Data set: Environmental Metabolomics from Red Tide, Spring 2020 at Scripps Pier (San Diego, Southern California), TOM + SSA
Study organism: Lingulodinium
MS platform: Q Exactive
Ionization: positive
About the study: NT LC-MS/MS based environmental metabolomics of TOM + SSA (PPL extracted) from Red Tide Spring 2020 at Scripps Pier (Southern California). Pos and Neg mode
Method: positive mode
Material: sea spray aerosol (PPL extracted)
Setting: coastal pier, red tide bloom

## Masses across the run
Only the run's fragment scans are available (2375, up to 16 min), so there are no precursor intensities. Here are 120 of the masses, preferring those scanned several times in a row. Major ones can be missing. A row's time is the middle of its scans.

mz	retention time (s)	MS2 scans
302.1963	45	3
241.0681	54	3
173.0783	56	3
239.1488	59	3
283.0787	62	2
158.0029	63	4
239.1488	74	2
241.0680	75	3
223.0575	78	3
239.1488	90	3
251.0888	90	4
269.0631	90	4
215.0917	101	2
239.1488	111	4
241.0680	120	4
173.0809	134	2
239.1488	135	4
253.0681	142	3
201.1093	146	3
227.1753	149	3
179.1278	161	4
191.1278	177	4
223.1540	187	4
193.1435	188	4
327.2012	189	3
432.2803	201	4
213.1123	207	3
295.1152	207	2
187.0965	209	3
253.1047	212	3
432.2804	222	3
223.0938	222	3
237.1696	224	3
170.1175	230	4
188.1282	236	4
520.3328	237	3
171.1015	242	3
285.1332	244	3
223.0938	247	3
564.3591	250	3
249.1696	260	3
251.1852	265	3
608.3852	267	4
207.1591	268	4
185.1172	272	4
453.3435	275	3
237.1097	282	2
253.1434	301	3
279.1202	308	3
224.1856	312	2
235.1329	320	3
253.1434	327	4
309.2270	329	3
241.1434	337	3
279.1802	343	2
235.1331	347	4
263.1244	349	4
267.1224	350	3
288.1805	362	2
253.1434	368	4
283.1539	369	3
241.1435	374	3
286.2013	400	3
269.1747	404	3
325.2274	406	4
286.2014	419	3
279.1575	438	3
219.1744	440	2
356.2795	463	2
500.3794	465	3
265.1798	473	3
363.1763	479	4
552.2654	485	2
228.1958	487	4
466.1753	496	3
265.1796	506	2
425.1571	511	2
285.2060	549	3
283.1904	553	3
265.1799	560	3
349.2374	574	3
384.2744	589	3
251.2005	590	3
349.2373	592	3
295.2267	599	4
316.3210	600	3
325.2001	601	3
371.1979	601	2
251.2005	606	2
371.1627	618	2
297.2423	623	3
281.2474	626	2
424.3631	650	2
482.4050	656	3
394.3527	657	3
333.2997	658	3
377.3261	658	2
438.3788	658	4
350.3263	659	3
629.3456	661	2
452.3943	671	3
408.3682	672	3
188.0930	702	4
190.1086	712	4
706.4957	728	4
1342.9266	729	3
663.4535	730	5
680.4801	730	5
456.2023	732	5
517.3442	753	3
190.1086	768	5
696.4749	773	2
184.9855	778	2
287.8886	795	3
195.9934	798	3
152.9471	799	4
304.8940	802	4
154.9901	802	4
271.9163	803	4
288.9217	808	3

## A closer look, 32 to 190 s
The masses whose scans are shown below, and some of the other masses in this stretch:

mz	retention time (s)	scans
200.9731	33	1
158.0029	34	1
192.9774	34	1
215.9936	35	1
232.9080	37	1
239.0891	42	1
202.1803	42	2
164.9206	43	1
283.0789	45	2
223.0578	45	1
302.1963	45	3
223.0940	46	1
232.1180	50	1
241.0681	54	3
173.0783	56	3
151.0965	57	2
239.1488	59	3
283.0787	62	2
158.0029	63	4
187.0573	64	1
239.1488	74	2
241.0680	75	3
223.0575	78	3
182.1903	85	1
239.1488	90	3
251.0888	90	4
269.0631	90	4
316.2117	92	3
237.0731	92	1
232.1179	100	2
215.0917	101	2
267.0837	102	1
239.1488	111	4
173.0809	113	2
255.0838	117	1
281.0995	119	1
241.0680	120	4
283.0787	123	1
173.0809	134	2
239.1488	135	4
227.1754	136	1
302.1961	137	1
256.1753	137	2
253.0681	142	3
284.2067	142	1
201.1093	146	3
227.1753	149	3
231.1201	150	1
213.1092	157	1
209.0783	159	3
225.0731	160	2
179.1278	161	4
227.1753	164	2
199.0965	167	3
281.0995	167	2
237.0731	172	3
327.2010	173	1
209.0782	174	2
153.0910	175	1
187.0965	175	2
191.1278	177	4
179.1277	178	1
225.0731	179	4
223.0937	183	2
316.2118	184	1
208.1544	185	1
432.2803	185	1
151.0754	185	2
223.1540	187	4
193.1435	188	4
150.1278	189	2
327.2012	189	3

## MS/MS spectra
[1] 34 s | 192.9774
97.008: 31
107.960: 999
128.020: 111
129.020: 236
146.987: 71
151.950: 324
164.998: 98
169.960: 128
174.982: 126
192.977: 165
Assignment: Probably not a sample metabolite as such: calcium adduct ion, CaC3H4N3O3Na+.

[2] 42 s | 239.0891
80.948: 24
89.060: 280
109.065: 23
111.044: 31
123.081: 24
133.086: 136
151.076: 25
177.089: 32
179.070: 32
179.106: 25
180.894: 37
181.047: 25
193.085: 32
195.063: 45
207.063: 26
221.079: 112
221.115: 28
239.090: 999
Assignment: C10H16NaO5+; most likely C10H16O5 as [M+Na]+. No structure assigned.
Fragment ions: m/z 89.060 C4H9O2+; m/z 109.065 C7H9O+; m/z 111.044 C6H7O2+; m/z 151.076 C9H11O2+; m/z 177.089 C9H14NaO2+ (loss of CH2O3); m/z 181.047 C7H10NaO4+ (loss of C3H6O); m/z 195.063 C8H12NaO4+ (loss of C2H4O); m/z 207.063 C9H12NaO4+ (loss of CH4O); m/z 221.079 C10H14NaO4+ (loss of H2O); m/z 239.090 C10H16NaO5+ (precursor)

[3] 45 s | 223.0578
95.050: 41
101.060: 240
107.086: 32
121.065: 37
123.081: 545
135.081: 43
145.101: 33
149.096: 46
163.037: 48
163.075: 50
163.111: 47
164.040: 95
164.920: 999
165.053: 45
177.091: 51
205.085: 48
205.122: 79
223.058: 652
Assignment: Best ion formula, uncertain: C9H12NaO5+.

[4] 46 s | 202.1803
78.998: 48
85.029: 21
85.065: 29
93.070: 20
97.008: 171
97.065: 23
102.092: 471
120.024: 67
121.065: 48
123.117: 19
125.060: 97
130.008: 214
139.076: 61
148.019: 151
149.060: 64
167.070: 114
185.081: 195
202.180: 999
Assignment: Ion formula C11H24NO2+; adduct and structure open.

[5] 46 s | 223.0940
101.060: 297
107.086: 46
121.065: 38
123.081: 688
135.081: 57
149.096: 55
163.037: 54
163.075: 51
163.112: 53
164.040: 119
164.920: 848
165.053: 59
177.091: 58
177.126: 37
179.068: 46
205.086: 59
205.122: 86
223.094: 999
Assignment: Best ion formula, uncertain: C10H16NaO4+. This spectrum alone may not be enough to confirm it.

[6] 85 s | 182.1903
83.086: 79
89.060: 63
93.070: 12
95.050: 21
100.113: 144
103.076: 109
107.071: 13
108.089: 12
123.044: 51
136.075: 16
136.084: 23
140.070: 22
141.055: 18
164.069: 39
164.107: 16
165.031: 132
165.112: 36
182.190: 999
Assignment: Best ion formula, uncertain: C12H24N+.

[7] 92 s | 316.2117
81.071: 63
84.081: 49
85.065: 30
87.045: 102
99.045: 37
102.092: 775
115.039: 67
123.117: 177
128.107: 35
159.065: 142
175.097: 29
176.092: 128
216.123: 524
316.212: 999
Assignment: Tentatively COC(=O)CCC(=O)OCCN1C(C)(C)CC(O)CC1(C)C (C16H29NO5, [M+H]+). Class: Fatty Acyls.
Structure candidates for C16H29NO5 [M+H]+, most likely first: COC(=O)CCC(=O)OCCN1C(C)(C)CC(O)CC1(C)C (0.61); C=C(CC(=O)OC)OOCCN1C(C)(C)CC(O)CC1(C)C (0.07); COC(=O)CCC(=O)OCCN1C(C)(C)CCC(O)C1(C)C (0.05); not listed (0.27)
Fragment ions: m/z 81.071 C6H9+; m/z 84.081 C5H10N+; m/z 87.045 C4H7O2+; m/z 99.045 C5H7O2+; m/z 102.092 C5H12NO+; m/z 115.039 C5H7O3+; m/z 123.117 C9H15+; m/z 128.107 C7H14NO+; m/z 159.065 C7H11O4+; m/z 176.092 C7H14NO4+; m/z 216.123 C10H18NO4+; m/z 316.212 C16H30NO5+ (precursor)

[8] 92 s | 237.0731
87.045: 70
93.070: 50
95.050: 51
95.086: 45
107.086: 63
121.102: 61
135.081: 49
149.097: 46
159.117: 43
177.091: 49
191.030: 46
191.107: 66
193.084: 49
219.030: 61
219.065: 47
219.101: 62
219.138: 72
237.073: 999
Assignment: C10H14NaO5+; most likely C10H14O5 as [M+Na]+. No structure assigned.
Fragment ions: m/z 87.045 C4H7O2+; m/z 93.070 C7H9+; m/z 95.050 C6H7O+; m/z 95.086 C7H11+; m/z 107.086 C8H11+; m/z 193.084 C9H14NaO3+ (loss of CO2); m/z 237.073 C10H14NaO5+ (precursor)

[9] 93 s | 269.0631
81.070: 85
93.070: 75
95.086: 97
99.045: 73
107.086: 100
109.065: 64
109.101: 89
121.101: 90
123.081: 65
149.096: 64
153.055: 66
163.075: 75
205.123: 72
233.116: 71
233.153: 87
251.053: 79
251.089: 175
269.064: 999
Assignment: Best ion formula, uncertain: C10H14NaO7+.
Fragment ions: m/z 81.070 C6H9+; m/z 93.070 C7H9+; m/z 95.086 C7H11+; m/z 99.045 C5H7O2+; m/z 107.086 C8H11+; m/z 109.065 C7H9O+; m/z 153.055 C8H9O3+; m/z 251.053 C10H12NaO6+ (loss of H2O); m/z 269.064 C10H14NaO7+ (precursor)

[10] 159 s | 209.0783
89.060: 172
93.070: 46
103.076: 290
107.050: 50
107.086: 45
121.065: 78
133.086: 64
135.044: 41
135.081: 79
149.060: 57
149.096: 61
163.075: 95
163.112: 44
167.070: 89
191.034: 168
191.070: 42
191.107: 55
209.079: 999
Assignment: C9H14NaO4+; most likely C9H14O4 as [M+Na]+. No structure assigned. A better scan would help confirm this.
Fragment ions: m/z 89.060 C4H9O2+; m/z 93.070 C7H9+; m/z 103.076 C5H11O2+; m/z 107.050 C7H7O+; m/z 107.086 C8H11+; m/z 121.065 C8H9O+; m/z 135.044 C8H7O2+; m/z 149.060 C9H9O2+; m/z 167.070 C9H11O3+; m/z 209.079 C9H14NaO4+ (precursor)

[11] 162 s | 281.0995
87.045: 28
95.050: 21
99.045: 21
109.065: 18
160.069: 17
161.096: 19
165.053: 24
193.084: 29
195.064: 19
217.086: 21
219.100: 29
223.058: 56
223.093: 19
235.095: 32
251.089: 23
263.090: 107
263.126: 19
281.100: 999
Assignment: C12H18NaO6+; most likely C12H18O6 as [M+Na]+. No structure assigned.
Fragment ions: m/z 87.045 C4H7O2+; m/z 95.050 C6H7O+; m/z 99.045 C5H7O2+; m/z 109.065 C7H9O+; m/z 161.096 C11H13O+; m/z 165.053 C7H10NaO3+; m/z 193.084 C9H14NaO3+ (loss of C3H4O3); m/z 195.064 C8H12NaO4+ (loss of C4H6O2); m/z 219.100 C11H16NaO3+ (loss of CH2O3); m/z 223.058 C9H12NaO5+ (loss of C3H6O); m/z 235.095 C11H16NaO4+ (loss of CH2O2); m/z 251.089 C11H16NaO5+ (loss of CH2O); m/z 263.090 C12H16NaO5+ (loss of H2O); m/z 281.100 C12H18NaO6+ (precursor)

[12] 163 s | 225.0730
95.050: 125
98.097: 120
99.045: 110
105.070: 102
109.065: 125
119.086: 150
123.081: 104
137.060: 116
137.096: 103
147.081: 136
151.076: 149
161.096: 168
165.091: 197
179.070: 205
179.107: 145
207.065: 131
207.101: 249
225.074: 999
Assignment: Best ion formula, uncertain: C9H14NaO5+.
Fragment ions: m/z 95.050 C6H7O+; m/z 99.045 C5H7O2+; m/z 105.070 C8H9+; m/z 109.065 C7H9O+; m/z 137.060 C8H9O2+; m/z 151.076 C9H11O2+; m/z 225.074 C9H14NaO5+ (precursor)

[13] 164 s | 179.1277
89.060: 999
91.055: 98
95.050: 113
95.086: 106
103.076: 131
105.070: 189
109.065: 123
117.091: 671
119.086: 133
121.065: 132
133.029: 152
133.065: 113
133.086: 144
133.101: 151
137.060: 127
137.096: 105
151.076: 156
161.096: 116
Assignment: Tentatively 2-[2-(2-Ethoxyethoxy)ethoxy]ethanol, CCOCCOCCOCCO or a related isomer (C8H18O4, [M+H]+). Class: Organooxygen compounds.
Structure candidates for C8H18O4 [M+H]+, most likely first: 2-[2-(2-Ethoxyethoxy)ethoxy]ethanol, CCOCCOCCOCCO (0.27); not listed (0.73)
Fragment ions: m/z 89.060 C4H9O2+ (loss of C4H10O2); m/z 91.055 C7H7+; m/z 95.050 C6H7O+; m/z 95.086 C7H11+; m/z 103.076 C5H11O2+ (loss of C3H8O2); m/z 109.065 C7H9O+; m/z 117.091 C6H13O2+ (loss of C2H6O2)

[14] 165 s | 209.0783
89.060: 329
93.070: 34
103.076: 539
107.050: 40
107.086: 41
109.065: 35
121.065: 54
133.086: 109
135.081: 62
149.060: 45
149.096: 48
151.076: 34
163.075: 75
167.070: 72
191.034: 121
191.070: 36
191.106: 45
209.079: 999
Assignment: C9H14NaO4+; most likely C9H14O4 as [M+Na]+. No structure assigned. A better scan would help confirm this.
Fragment ions: m/z 89.060 C4H9O2+; m/z 93.070 C7H9+; m/z 103.076 C5H11O2+; m/z 107.050 C7H7O+; m/z 107.086 C8H11+; m/z 109.065 C7H9O+; m/z 121.065 C8H9O+; m/z 149.060 C9H9O2+; m/z 151.076 C9H11O2+; m/z 167.070 C9H11O3+; m/z 209.079 C9H14NaO4+ (precursor)

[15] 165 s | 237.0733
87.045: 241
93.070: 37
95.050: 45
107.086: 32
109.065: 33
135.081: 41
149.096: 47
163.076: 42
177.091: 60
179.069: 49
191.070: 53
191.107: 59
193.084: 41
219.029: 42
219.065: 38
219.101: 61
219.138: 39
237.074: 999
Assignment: C10H14NaO5+; most likely C10H14O5 as [M+Na]+. No structure assigned.
Fragment ions: m/z 87.045 C4H7O2+; m/z 93.070 C7H9+; m/z 95.050 C6H7O+; m/z 107.086 C8H11+; m/z 109.065 C7H9O+; m/z 163.076 C10H11O2+; m/z 179.069 C8H12NaO3+ (loss of C2H2O2); m/z 193.084 C9H14NaO3+ (loss of CO2); m/z 237.074 C10H14NaO5+ (precursor)

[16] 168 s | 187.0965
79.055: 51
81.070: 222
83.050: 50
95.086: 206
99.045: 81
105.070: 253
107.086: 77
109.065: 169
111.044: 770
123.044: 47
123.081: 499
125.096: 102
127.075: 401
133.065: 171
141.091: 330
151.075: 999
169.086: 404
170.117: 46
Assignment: Ion formula C9H15O4+; adduct and structure open.
Fragment ions: m/z 79.055 C6H7+; m/z 81.070 C6H9+; m/z 83.050 C5H7O+; m/z 95.086 C7H11+ (loss of C2H4O4); m/z 99.045 C5H7O2+ (loss of C4H8O2); m/z 105.070 C8H9+; m/z 107.086 C8H11+ (loss of CH4O4); m/z 109.065 C7H9O+ (loss of C2H6O3); m/z 111.044 C6H7O2+ (loss of C3H8O2); m/z 123.044 C7H7O2+; m/z 125.096 C8H13O+ (loss of CH2O3); m/z 127.075 C7H11O2+ (loss of C2H4O2); m/z 133.065 C9H9O+ (loss of 3 H2O); m/z 141.091 C8H13O2+ (loss of CH2O2); m/z 151.075 C9H11O2+ (loss of 2 H2O); m/z 169.086 C9H13O3+ (loss of H2O)

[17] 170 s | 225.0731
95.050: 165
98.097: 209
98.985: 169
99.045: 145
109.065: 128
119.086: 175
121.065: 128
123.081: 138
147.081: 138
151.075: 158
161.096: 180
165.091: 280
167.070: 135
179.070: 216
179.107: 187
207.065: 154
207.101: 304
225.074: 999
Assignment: Best ion formula, uncertain: C9H14NaO5+.
Fragment ions: m/z 95.050 C6H7O+; m/z 99.045 C5H7O2+; m/z 109.065 C7H9O+; m/z 121.065 C8H9O+; m/z 151.075 C9H11O2+; m/z 167.070 C9H11O3+; m/z 225.074 C9H14NaO5+ (precursor)

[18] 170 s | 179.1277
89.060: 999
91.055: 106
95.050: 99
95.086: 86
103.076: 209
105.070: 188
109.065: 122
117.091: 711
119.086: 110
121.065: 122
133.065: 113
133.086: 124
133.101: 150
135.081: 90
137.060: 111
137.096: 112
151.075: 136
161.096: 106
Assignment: Tentatively 2-[2-(2-Ethoxyethoxy)ethoxy]ethanol, CCOCCOCCOCCO or a related isomer (C8H18O4, [M+H]+). Class: Organooxygen compounds.
Structure candidates for C8H18O4 [M+H]+, most likely first: 2-[2-(2-Ethoxyethoxy)ethoxy]ethanol, CCOCCOCCOCCO (0.27); not listed (0.73)
Fragment ions: m/z 89.060 C4H9O2+ (loss of C4H10O2); m/z 91.055 C7H7+; m/z 95.050 C6H7O+; m/z 95.086 C7H11+; m/z 103.076 C5H11O2+ (loss of C3H8O2); m/z 109.065 C7H9O+; m/z 117.091 C6H13O2+ (loss of C2H6O2)

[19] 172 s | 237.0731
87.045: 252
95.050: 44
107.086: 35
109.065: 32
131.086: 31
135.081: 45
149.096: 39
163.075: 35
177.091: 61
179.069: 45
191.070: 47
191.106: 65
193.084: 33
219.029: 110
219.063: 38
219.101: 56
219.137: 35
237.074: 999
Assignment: C10H14NaO5+; most likely C10H14O5 as [M+Na]+. No structure assigned.
Fragment ions: m/z 87.045 C4H7O2+; m/z 95.050 C6H7O+; m/z 107.086 C8H11+; m/z 109.065 C7H9O+; m/z 163.075 C10H11O2+; m/z 179.069 C8H12NaO3+ (loss of C2H2O2); m/z 193.084 C9H14NaO3+ (loss of CO2); m/z 219.063 C10H12NaO4+ (loss of H2O); m/z 237.074 C10H14NaO5+ (precursor)

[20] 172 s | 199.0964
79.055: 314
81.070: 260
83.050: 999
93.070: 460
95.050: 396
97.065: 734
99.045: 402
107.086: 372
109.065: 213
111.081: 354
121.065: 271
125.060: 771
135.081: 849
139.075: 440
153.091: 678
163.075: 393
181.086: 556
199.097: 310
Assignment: Ion formula C10H15O4+; adduct and structure open.
Fragment ions: m/z 79.055 C6H7+; m/z 81.070 C6H9+; m/z 83.050 C5H7O+; m/z 93.070 C7H9+; m/z 95.050 C6H7O+; m/z 97.065 C6H9O+; m/z 99.045 C5H7O2+; m/z 107.086 C8H11+ (loss of C2H4O4); m/z 109.065 C7H9O+ (loss of C3H6O3); m/z 111.081 C7H11O+ (loss of C3H4O3); m/z 121.065 C8H9O+ (loss of C2H6O3); m/z 125.060 C7H9O2+ (loss of C3H6O2); m/z 139.075 C8H11O2+ (loss of C2H4O2); m/z 153.091 C9H13O2+ (loss of CH2O2); m/z 163.075 C10H11O2+ (loss of 2 H2O); m/z 181.086 C10H13O3+ (loss of H2O); m/z 199.097 C10H15O4+ (precursor)

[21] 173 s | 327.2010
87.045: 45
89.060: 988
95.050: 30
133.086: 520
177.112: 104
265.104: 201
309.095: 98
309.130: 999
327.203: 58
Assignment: Best ion formula, uncertain: C14H31O8+.
Fragment ions: m/z 87.045 C4H7O2+; m/z 89.060 C4H9O2+; m/z 177.112 C8H17O4+; m/z 327.203 C14H31O8+ (precursor)

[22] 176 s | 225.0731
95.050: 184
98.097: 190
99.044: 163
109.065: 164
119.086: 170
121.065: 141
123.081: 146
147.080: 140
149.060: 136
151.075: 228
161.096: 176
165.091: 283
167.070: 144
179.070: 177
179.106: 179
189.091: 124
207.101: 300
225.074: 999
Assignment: Best ion formula, uncertain: C9H14NaO5+.
Fragment ions: m/z 95.050 C6H7O+; m/z 99.044 C5H7O2+; m/z 109.065 C7H9O+; m/z 121.065 C8H9O+; m/z 149.060 C9H9O2+; m/z 151.075 C9H11O2+; m/z 167.070 C9H11O3+; m/z 225.074 C9H14NaO5+ (precursor)

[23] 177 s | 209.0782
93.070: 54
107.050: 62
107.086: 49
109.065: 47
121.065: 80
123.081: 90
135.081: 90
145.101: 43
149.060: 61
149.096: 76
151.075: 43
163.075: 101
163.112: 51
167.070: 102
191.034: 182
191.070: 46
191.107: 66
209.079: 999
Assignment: Best ion formula, uncertain: C9H14NaO4+. May be an in-source fragment.
Fragment ions: m/z 93.070 C7H9+; m/z 107.050 C7H7O+; m/z 107.086 C8H11+; m/z 109.065 C7H9O+; m/z 121.065 C8H9O+; m/z 149.060 C9H9O2+; m/z 151.075 C9H11O2+; m/z 167.070 C9H11O3+; m/z 209.079 C9H14NaO4+ (precursor)

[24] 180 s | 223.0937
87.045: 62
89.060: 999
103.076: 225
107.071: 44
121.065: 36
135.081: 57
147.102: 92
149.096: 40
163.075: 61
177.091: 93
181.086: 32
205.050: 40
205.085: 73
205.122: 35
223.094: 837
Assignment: Best ion formula, uncertain: C10H16NaO4+.
Fragment ions: m/z 87.045 C4H7O2+; m/z 89.060 C4H9O2+; m/z 103.076 C5H11O2+; m/z 107.071 C4H11O3+; m/z 147.102 C7H15O3+ (loss of C3HNaO); m/z 149.096 C10H13O+; m/z 163.075 C10H11O2+; m/z 223.094 C10H16NaO4+ (precursor)

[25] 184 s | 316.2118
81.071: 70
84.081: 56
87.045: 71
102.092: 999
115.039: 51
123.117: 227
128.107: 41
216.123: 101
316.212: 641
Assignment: C16H30NO5+; most likely C16H29NO5 as [M+H]+. No structure assigned. Class: Fatty Acyls.
Structure candidates for C16H29NO5 [M+H]+, most likely first: COC(=O)CCC(=O)OCCN1C(C)(C)CC(O)CC1(C)C (0.11); CC1(C)CC(OC(=O)CCCC(=O)O)CC(C)(C)N1CCO (in silico) (0.03); COC(=O)CCC(=O)OC1CC(C)(C)N(CCO)C(C)(C)C1 (in silico) (0.03); not listed (0.83)
Fragment ions: m/z 81.071 C6H9+; m/z 84.081 C5H10N+; m/z 87.045 C4H7O2+; m/z 102.092 C5H12NO+; m/z 115.039 C5H7O3+; m/z 123.117 C9H15+; m/z 128.107 C7H14NO+; m/z 216.123 C10H18NO4+; m/z 316.212 C16H30NO5+ (precursor)

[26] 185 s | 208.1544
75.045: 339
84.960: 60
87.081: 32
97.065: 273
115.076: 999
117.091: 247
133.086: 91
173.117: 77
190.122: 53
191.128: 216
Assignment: C9H22NO4+; most likely C9H18O4 as [M+NH4]+. No structure assigned.
Fragment ions: m/z 75.045 C3H7O2+; m/z 97.065 C6H9O+; m/z 115.076 C6H11O2+; m/z 117.091 C6H13O2+ (loss of C3H9NO2); m/z 173.117 C9H17O3+ (loss of H2O + NH3); m/z 191.128 C9H19O4+ (loss of NH3)

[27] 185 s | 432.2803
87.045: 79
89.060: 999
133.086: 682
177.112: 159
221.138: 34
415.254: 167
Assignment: [M+NH4]+ of C18H38O10, probably Nonaethylene glycol, OCCOCCOCCOCCOCCOCCOCCOCCOCCO. Class: Organooxygen compounds.
Structure candidates for C18H38O10 [M+NH4]+, most likely first: Nonaethylene glycol, OCCOCCOCCOCCOCCOCCOCCOCCOCCO (0.88); not listed (0.12)
Fragment ions: m/z 87.045 C4H7O2+; m/z 89.060 C4H9O2+; m/z 177.112 C8H17O4+; m/z 415.254 C18H39O10+ (loss of NH3)

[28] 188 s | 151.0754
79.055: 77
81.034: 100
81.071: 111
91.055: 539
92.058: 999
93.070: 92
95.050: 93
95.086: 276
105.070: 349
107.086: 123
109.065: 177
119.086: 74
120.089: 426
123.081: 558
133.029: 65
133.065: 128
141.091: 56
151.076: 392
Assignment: Ion formula C9H11O2+; adduct and structure open.
Fragment ions: m/z 79.055 C6H7+ (loss of C3H4O2); m/z 81.034 C5H5O+ (loss of C4H6O); m/z 81.071 C6H9+ (loss of C3H2O2); m/z 91.055 C7H7+ (loss of C2H4O2); m/z 93.070 C7H9+ (loss of C2H2O2); m/z 95.050 C6H7O+ (loss of C3H4O); m/z 95.086 C7H11+ (loss of C2O2); m/z 105.070 C8H9+ (loss of CH2O2); m/z 107.086 C8H11+ (loss of CO2); m/z 109.065 C7H9O+ (loss of C2H2O); m/z 133.065 C9H9O+ (loss of H2O); m/z 151.076 C9H11O2+ (precursor)

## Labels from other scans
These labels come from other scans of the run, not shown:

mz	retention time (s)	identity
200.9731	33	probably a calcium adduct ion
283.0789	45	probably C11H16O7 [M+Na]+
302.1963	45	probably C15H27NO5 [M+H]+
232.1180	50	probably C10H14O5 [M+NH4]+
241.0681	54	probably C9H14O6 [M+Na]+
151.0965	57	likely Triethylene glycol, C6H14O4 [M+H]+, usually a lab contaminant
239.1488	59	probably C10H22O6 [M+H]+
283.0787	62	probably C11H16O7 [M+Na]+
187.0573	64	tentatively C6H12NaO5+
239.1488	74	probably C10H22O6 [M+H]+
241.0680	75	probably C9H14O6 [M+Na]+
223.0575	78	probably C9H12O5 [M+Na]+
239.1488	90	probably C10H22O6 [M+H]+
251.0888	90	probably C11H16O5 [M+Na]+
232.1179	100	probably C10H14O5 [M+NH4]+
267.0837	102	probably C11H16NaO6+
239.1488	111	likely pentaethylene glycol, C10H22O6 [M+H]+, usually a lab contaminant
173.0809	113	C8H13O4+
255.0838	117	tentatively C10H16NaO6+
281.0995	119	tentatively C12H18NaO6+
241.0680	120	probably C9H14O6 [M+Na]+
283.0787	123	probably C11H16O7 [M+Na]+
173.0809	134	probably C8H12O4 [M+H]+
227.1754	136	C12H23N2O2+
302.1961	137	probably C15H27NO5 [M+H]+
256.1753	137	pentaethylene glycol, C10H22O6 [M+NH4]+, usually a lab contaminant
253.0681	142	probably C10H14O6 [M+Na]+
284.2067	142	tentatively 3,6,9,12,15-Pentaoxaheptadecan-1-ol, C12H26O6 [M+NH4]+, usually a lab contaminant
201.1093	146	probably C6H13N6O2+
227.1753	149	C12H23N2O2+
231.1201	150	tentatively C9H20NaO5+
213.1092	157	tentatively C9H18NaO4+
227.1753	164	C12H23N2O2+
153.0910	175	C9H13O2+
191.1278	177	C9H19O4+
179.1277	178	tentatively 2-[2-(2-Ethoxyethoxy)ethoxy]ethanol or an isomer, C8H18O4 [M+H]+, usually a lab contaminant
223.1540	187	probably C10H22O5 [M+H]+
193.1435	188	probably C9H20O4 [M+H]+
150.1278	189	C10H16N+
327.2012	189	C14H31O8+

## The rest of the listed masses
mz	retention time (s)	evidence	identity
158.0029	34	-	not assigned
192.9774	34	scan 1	probably a calcium adduct ion
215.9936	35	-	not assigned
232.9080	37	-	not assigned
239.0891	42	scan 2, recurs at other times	probably C10H16O5 [M+Na]+ (perhaps background, or a peak's tail)
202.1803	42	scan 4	probably C11H24NO2+
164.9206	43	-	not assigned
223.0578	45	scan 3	tentatively C9H12NaO5+
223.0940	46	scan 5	tentatively C10H16NaO4+
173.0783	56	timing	probably [M+Na]+ of the molecule that gives 151.0965 (likely Triethylene glycol), usually a lab contaminant
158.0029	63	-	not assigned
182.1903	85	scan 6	tentatively C12H24N+
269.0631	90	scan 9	tentatively C10H14NaO7+
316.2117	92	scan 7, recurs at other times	tentatively COC(=O)CCC(=O)OCCN1C(C)(C)CC(O)CC1(C)C, C16H29NO5 [M+H]+, usually a lab contaminant (perhaps background, or a peak's tail)
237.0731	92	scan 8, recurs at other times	probably C10H14O5 [M+Na]+ (perhaps background, or a peak's tail)
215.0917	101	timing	probably [M+H]+ of the molecule that gives 232.1179 (C10H14O5)
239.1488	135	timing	probably [M+H]+ of the molecule that gives 256.1753 (pentaethylene glycol), usually a lab contaminant
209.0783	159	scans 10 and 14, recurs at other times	probably C9H14O4 [M+Na]+ (perhaps background, or a peak's tail)
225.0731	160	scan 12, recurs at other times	tentatively C9H14NaO5+ (perhaps background, or a peak's tail)
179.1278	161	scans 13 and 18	tentatively 2-[2-(2-Ethoxyethoxy)ethoxy]ethanol or an isomer, C8H18O4 [M+H]+, usually a lab contaminant
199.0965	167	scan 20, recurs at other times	C10H15O4+ (perhaps background, or a peak's tail)
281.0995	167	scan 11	probably C12H18O6 [M+Na]+
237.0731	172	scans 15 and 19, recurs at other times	probably C10H14O5 [M+Na]+ (perhaps background, or a peak's tail)
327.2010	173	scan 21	tentatively C14H31O8+
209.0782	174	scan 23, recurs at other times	tentatively C9H14NaO4+ (perhaps background, or a peak's tail)
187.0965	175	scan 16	C9H15O4+
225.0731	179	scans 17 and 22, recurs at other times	tentatively C9H14NaO5+ (perhaps background, or a peak's tail)
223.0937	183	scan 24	tentatively C10H16NaO4+
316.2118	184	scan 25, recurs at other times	probably C16H29NO5 [M+H]+ (perhaps background, or a peak's tail)
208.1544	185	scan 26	probably C9H18O4 [M+NH4]+
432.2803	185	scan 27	likely Nonaethylene glycol, C18H38O10 [M+NH4]+, usually a lab contaminant
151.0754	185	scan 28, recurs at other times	C9H11O2+ (perhaps background, or a peak's tail)

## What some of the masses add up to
- At 57 s, 2 masses probably come from one molecule, likely Triethylene glycol (C6H14O4), usually a lab contaminant: 151.0965 [M+H]+ and 173.0783 [M+Na]+.
- At 100 s, 2 masses probably come from one molecule, C10H14O5: 232.1179 [M+NH4]+ and 215.0917 [M+H]+.
- At 137 s, 2 masses probably come from one molecule, pentaethylene glycol (C10H22O6), usually a lab contaminant: 256.1753 [M+NH4]+ and 239.1488 [M+H]+.